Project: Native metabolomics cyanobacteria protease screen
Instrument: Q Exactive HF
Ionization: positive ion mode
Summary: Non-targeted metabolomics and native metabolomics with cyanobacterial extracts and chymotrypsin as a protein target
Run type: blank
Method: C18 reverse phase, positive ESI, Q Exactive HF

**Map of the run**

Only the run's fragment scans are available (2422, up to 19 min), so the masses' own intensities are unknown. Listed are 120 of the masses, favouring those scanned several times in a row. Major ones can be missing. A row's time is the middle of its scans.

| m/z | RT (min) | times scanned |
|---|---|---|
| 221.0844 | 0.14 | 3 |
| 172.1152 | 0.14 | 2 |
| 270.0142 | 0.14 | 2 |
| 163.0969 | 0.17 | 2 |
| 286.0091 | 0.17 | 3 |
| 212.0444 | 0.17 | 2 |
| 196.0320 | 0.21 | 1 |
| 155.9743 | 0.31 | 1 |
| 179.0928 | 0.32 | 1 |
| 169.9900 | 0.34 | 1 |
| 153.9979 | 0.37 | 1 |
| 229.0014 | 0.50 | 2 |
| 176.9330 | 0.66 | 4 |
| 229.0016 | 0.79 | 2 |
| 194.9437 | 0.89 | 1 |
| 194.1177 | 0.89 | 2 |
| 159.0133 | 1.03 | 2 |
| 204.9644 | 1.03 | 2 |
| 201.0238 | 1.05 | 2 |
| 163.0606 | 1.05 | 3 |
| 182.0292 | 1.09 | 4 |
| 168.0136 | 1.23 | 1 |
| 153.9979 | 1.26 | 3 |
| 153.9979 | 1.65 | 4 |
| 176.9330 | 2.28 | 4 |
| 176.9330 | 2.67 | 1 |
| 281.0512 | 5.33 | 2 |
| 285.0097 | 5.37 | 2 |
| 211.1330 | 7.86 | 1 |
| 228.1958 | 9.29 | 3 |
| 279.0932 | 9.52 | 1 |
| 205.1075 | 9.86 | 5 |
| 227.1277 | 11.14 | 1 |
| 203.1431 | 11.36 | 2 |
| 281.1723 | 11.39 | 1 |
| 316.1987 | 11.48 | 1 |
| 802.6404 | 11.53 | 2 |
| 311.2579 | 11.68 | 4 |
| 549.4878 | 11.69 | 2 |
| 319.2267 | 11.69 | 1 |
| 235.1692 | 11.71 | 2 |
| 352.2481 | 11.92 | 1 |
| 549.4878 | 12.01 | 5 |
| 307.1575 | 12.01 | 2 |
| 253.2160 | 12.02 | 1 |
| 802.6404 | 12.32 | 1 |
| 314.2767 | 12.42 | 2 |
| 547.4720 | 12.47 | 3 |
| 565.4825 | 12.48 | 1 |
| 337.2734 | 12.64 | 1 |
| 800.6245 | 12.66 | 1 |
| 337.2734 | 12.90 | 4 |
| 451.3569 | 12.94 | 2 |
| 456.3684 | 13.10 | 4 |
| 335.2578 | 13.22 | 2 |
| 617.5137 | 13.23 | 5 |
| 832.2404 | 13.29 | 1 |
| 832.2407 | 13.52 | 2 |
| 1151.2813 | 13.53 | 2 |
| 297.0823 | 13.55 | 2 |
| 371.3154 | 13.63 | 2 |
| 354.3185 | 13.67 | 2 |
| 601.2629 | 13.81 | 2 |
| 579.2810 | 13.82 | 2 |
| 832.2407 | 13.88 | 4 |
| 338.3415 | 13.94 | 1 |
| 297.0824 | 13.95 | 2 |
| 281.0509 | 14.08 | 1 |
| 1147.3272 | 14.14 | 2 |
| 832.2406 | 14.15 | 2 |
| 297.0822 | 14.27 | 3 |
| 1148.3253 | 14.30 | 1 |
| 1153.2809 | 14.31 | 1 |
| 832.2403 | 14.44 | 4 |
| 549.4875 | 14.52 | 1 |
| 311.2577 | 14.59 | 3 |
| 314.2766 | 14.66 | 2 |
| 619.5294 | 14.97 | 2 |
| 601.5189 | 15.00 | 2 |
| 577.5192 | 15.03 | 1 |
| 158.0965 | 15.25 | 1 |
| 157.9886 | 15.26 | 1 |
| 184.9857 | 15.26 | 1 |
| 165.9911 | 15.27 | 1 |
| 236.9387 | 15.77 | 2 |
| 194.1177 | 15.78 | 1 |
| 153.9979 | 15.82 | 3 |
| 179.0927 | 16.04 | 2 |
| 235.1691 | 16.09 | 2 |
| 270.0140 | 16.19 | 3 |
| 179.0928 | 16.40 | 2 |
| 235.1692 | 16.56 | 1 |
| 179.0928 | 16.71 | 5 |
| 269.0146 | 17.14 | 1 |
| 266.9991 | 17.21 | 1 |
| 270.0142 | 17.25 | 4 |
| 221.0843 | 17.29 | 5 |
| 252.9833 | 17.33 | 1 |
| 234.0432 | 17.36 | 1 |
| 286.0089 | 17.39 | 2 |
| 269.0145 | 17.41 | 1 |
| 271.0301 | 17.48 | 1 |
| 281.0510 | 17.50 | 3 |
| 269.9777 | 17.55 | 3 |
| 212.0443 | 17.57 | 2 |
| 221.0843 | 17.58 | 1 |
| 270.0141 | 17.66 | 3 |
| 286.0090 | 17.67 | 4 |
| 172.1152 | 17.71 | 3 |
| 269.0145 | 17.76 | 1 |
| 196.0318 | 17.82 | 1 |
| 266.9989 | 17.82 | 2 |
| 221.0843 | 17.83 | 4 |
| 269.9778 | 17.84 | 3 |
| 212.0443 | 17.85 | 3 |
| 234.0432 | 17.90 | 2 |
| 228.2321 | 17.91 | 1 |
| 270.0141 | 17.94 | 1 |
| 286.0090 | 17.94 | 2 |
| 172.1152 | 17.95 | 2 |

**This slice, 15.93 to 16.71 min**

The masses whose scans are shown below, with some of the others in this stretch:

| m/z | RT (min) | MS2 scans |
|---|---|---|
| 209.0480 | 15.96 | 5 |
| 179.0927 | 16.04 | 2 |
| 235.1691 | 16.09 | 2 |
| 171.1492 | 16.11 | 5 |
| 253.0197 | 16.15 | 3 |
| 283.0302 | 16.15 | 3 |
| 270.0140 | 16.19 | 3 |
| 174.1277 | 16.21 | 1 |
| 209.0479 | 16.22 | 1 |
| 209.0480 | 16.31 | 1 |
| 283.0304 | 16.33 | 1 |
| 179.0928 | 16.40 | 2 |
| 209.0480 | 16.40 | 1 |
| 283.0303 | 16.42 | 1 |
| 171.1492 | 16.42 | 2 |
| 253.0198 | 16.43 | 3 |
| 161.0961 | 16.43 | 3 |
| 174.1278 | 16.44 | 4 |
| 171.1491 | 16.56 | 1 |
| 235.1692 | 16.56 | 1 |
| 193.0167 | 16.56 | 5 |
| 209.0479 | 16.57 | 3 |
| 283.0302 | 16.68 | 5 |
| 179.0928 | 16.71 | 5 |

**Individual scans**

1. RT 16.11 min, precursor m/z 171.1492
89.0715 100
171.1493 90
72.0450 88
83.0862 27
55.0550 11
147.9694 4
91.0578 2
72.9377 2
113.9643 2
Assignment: Ion C9H19N2O+, likely [M+H]+ of C9H18N2O; structure open.
Peaks: 171.1493: C9H19N2O+ (precursor) | 89.0715: C3H9N2O+ loss of C6H10 | 83.0862: C6H11+ loss of C3H8N2O | 72.0450: C3H6NO+ loss of C6H13N | 55.0550: C4H7+
Structure candidates for C9H18N2O [M+H]+, most likely first: 3-Cyclohexyl-1,1-dimethylurea, CN(C)C(=O)NC1CCCCC1 (0.28) | other (0.72)

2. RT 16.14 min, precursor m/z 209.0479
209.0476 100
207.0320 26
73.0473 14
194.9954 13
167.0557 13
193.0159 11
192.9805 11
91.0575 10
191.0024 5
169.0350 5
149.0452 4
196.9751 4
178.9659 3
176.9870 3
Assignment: Reads as siloxane background ion.

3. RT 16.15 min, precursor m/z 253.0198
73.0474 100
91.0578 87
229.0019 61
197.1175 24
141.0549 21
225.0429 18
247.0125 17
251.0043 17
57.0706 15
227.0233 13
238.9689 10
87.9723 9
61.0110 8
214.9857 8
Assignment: Likely iron adduct ion: FeC7H17O4S+.

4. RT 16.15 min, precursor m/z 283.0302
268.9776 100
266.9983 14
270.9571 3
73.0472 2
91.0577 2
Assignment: Reads as inorganic or metal-containing ion.

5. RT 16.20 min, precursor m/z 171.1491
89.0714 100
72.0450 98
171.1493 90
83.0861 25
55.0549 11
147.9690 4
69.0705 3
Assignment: Ion C9H19N2O+, likely [M+H]+ of C9H18N2O; structure open.
Peaks: 171.1493: C9H19N2O+ (precursor) | 89.0714: C3H9N2O+ loss of C6H10 | 83.0861: C6H11+ loss of C3H8N2O | 72.0450: C3H6NO+ loss of C6H13N | 55.0549: C4H7+
Structure candidates for C9H18N2O [M+H]+, most likely first: 3-Cyclohexyl-1,1-dimethylurea, CN(C)C(=O)NC1CCCCC1 (0.28) | other (0.72)

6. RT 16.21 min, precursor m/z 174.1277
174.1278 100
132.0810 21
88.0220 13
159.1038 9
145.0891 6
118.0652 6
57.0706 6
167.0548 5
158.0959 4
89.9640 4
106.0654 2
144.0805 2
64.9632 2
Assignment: Ion C12H16N+, likely [M+H]+ of C12H15N; structure open.
Peaks: 174.1278: C12H16N+ (precursor) | 145.0891: C10H11N+• | 144.0805: C10H10N+ loss of C2H6 | 132.0810: C9H10N+ loss of C3H6 | 118.0652: C8H8N+ loss of C4H8 | 106.0654: C7H8N+ loss of C5H8 | 57.0706: C4H9+
Structure candidates for C12H15N [M+H]+, most likely first: 2,2,4-Trimethyl-1,2-dihydroquinoline, CC1=CC(C)(C)Nc2ccccc21 (0.33) | 3-tert-butyl-1H-indole, CC(C)(C)c1c[nH]c2ccccc12 (0.06) | 2-tert-butyl-3H-indole, CC(C)(C)C1=Nc2ccccc2C1 (0.04) | other (0.57)

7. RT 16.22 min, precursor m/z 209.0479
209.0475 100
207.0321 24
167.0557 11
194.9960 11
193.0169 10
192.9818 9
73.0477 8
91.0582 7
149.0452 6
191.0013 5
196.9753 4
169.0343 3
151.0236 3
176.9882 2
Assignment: Reads as siloxane background ion.

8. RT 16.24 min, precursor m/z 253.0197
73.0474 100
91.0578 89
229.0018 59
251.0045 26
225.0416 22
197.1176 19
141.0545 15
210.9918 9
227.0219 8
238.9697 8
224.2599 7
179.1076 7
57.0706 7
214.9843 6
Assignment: Likely iron adduct ion: FeC7H17O4S+.

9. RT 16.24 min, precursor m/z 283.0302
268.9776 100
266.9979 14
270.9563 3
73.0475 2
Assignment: Reads as inorganic or metal-containing ion.

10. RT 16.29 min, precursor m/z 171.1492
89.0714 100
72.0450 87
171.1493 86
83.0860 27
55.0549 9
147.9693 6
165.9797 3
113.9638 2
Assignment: Ion C9H19N2O+, likely [M+H]+ of C9H18N2O; structure open.
Peaks: 171.1493: C9H19N2O+ (precursor) | 89.0714: C3H9N2O+ loss of C6H10 | 83.0860: C6H11+ loss of C3H8N2O | 72.0450: C3H6NO+ loss of C6H13N | 55.0549: C4H7+
Structure candidates for C9H18N2O [M+H]+, most likely first: 3-Cyclohexyl-1,1-dimethylurea, CN(C)C(=O)NC1CCCCC1 (0.28) | other (0.72)

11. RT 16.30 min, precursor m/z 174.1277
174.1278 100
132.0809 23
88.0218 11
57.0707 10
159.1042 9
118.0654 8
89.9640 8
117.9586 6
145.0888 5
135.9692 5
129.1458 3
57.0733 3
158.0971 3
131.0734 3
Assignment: Ion C12H16N+, likely [M+H]+ of C12H15N; structure open.
Peaks: 174.1278: C12H16N+ (precursor) | 159.1042: C11H13N+• | 158.0971: C11H12N+ loss of CH4 | 145.0888: C10H11N+• | 132.0809: C9H10N+ loss of C3H6 | 131.0734: C9H9N+• | 118.0654: C8H8N+ loss of C4H8 | 57.0707: C4H9+
Structure candidates for C12H15N [M+H]+, most likely first: 2,2,4-Trimethyl-1,2-dihydroquinoline, CC1=CC(C)(C)Nc2ccccc21 (0.35) | 3-tert-butyl-1H-indole, CC(C)(C)c1c[nH]c2ccccc12 (0.06) | 2-tert-butyl-3H-indole, CC(C)(C)C1=Nc2ccccc2C1 (0.04) | other (0.55)

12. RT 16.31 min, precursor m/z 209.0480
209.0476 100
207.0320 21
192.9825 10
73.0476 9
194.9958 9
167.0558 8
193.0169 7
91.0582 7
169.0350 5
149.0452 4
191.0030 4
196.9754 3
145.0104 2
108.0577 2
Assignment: Reads as siloxane background ion.

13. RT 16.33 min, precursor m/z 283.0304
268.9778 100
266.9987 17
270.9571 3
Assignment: Reads as inorganic or metal-containing ion.

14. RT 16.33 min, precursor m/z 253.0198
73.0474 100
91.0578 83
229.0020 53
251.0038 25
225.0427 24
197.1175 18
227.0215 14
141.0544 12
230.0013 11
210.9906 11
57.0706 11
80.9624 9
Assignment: Likely iron adduct ion: FeC7H17O4S+.

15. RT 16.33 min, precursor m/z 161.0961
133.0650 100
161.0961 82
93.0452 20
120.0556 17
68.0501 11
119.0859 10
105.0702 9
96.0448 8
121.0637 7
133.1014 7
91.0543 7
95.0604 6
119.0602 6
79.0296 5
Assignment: Best ion formula, uncertain: C11H13O+.
Peaks: 161.0961: C11H13O+ (precursor) | 133.1014: C10H13+ loss of CO | 133.0650: C9H9O+ loss of C2H4 | 119.0859: C9H11+ loss of C2H2O | 105.0702: C8H9+ loss of C3H4O | 91.0543: C7H7+ loss of C4H6O

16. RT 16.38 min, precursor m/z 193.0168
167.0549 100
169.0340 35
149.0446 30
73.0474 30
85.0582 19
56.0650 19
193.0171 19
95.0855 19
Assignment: Reads as siloxane background ion.

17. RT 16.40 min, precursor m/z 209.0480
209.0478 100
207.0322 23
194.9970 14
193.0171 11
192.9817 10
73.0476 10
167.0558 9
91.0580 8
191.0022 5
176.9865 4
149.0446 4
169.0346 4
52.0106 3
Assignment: Reads as siloxane background ion.

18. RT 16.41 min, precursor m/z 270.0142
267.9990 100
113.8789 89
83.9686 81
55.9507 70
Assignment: Reads as inorganic or metal-containing ion.

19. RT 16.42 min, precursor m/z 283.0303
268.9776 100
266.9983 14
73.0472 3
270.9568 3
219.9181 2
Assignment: Reads as inorganic or metal-containing ion.

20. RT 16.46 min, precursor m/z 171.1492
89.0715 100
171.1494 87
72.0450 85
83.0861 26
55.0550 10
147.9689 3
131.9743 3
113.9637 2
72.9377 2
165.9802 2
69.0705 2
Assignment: Ion C9H19N2O+, likely [M+H]+ of C9H18N2O; structure open.
Peaks: 171.1494: C9H19N2O+ (precursor) | 89.0715: C3H9N2O+ loss of C6H10 | 83.0861: C6H11+ loss of C3H8N2O | 72.0450: C3H6NO+ loss of C6H13N | 55.0550: C4H7+
Structure candidates for C9H18N2O [M+H]+, most likely first: 3-Cyclohexyl-1,1-dimethylurea, CN(C)C(=O)NC1CCCCC1 (0.28) | other (0.72)

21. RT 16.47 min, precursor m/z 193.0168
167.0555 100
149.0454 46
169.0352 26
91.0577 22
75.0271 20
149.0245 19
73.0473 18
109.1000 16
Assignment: Reads as siloxane background ion.

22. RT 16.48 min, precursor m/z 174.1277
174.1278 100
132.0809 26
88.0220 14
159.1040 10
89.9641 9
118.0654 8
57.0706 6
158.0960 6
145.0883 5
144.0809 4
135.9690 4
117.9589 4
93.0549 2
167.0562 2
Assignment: Ion C12H16N+, likely [M+H]+ of C12H15N; structure open.
Peaks: 174.1278: C12H16N+ (precursor) | 159.1040: C11H13N+• | 145.0883: C10H11N+• | 144.0809: C10H10N+ loss of C2H6 | 132.0809: C9H10N+ loss of C3H6 | 118.0654: C8H8N+ loss of C4H8 | 57.0706: C4H9+
Structure candidates for C12H15N [M+H]+, most likely first: 2,2,4-Trimethyl-1,2-dihydroquinoline, CC1=CC(C)(C)Nc2ccccc21 (0.35) | 3-tert-butyl-1H-indole, CC(C)(C)c1c[nH]c2ccccc12 (0.06) | 2-tert-butyl-3H-indole, CC(C)(C)C1=Nc2ccccc2C1 (0.04) | other (0.55)

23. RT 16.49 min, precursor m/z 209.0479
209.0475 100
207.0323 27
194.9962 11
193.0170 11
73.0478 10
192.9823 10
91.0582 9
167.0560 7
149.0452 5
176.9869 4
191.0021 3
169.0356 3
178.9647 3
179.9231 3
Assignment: Reads as siloxane background ion.

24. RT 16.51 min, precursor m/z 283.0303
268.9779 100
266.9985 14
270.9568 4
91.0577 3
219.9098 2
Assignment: Reads as inorganic or metal-containing ion.

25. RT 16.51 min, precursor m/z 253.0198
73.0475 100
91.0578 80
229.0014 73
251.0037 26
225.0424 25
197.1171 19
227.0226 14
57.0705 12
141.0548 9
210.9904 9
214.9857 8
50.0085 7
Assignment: Likely iron adduct ion: FeC7H17O4S+.

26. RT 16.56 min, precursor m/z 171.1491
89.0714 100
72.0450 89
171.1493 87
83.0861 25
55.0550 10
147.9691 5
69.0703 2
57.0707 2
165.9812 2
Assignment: Ion C9H19N2O+, likely [M+H]+ of C9H18N2O; structure open.
Peaks: 171.1493: C9H19N2O+ (precursor) | 89.0714: C3H9N2O+ loss of C6H10 | 83.0861: C6H11+ loss of C3H8N2O | 72.0450: C3H6NO+ loss of C6H13N | 55.0550: C4H7+
Structure candidates for C9H18N2O [M+H]+, most likely first: 3-Cyclohexyl-1,1-dimethylurea, CN(C)C(=O)NC1CCCCC1 (0.28) | other (0.72)

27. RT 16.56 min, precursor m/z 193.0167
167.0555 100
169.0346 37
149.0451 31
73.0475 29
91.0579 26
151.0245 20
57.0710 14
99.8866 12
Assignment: Reads as siloxane background ion.

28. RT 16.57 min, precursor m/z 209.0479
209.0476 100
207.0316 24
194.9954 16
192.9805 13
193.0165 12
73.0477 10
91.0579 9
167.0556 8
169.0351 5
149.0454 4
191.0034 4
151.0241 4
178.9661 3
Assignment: Reads as siloxane background ion.

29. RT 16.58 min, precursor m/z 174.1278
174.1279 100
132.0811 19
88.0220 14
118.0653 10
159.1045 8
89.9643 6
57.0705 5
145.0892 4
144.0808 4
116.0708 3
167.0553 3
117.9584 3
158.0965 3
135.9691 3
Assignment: Likely 2,2,4-Trimethyl-1,2-dihydroquinoline, CC1=CC(C)(C)Nc2ccccc21 (C12H15N, [M+H]+).
Peaks: 174.1279: C12H16N+ (precursor) | 159.1045: C11H13N+• | 158.0965: C11H12N+ loss of CH4 | 145.0892: C10H11N+• | 144.0808: C10H10N+ loss of C2H6 | 132.0811: C9H10N+ loss of C3H6 | 118.0653: C8H8N+ loss of C4H8 | 57.0705: C4H9+
Structure candidates for C12H15N [M+H]+, most likely first: 2,2,4-Trimethyl-1,2-dihydroquinoline, CC1=CC(C)(C)Nc2ccccc21 (0.80) | other (0.20)

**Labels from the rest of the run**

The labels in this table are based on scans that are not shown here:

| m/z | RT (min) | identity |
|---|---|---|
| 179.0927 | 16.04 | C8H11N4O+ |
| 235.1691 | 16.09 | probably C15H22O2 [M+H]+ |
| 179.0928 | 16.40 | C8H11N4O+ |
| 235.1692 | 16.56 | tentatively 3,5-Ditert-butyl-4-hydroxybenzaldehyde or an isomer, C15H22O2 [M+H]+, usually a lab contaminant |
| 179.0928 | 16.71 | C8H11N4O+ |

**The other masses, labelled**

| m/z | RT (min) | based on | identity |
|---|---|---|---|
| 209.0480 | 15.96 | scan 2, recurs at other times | probably a siloxane background ion (perhaps background, or a peak's tail) |
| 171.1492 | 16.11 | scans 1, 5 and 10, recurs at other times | probably C9H18N2O [M+H]+ (perhaps background, or a peak's tail) |
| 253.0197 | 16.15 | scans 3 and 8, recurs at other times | probably an iron adduct ion (perhaps background, or a peak's tail) |
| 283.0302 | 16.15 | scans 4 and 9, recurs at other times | probably an inorganic or metal-containing ion (perhaps background, or a peak's tail) |
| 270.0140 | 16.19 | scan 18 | probably an inorganic or metal-containing ion |
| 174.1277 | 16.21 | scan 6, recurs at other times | probably C12H15N [M+H]+ (perhaps background, or a peak's tail) |
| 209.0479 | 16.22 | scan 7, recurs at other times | probably a siloxane background ion (perhaps background, or a peak's tail) |
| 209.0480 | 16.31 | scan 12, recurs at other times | probably a siloxane background ion (perhaps background, or a peak's tail) |
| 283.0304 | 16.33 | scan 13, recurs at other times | probably an inorganic or metal-containing ion (perhaps background, or a peak's tail) |
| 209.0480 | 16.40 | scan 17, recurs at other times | probably a siloxane background ion (perhaps background, or a peak's tail) |
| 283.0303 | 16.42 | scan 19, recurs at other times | probably an inorganic or metal-containing ion (perhaps background, or a peak's tail) |
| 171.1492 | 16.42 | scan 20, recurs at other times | probably C9H18N2O [M+H]+ (perhaps background, or a peak's tail) |
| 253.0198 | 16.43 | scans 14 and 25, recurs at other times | probably an iron adduct ion (perhaps background, or a peak's tail) |
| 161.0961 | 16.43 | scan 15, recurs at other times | tentatively C11H13O+ (perhaps background, or a peak's tail) |
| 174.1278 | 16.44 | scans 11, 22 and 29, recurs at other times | likely 2,2,4-Trimethyl-1,2-dihydroquinoline, C12H15N [M+H]+, usually a lab contaminant (perhaps background, or a peak's tail) |
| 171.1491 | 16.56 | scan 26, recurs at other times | probably C9H18N2O [M+H]+ (perhaps background, or a peak's tail) |
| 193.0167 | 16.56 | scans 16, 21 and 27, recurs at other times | probably a siloxane background ion (perhaps background, or a peak's tail) |
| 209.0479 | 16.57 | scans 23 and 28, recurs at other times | probably a siloxane background ion (perhaps background, or a peak's tail) |
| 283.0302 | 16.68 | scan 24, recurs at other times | probably an inorganic or metal-containing ion (perhaps background, or a peak's tail) |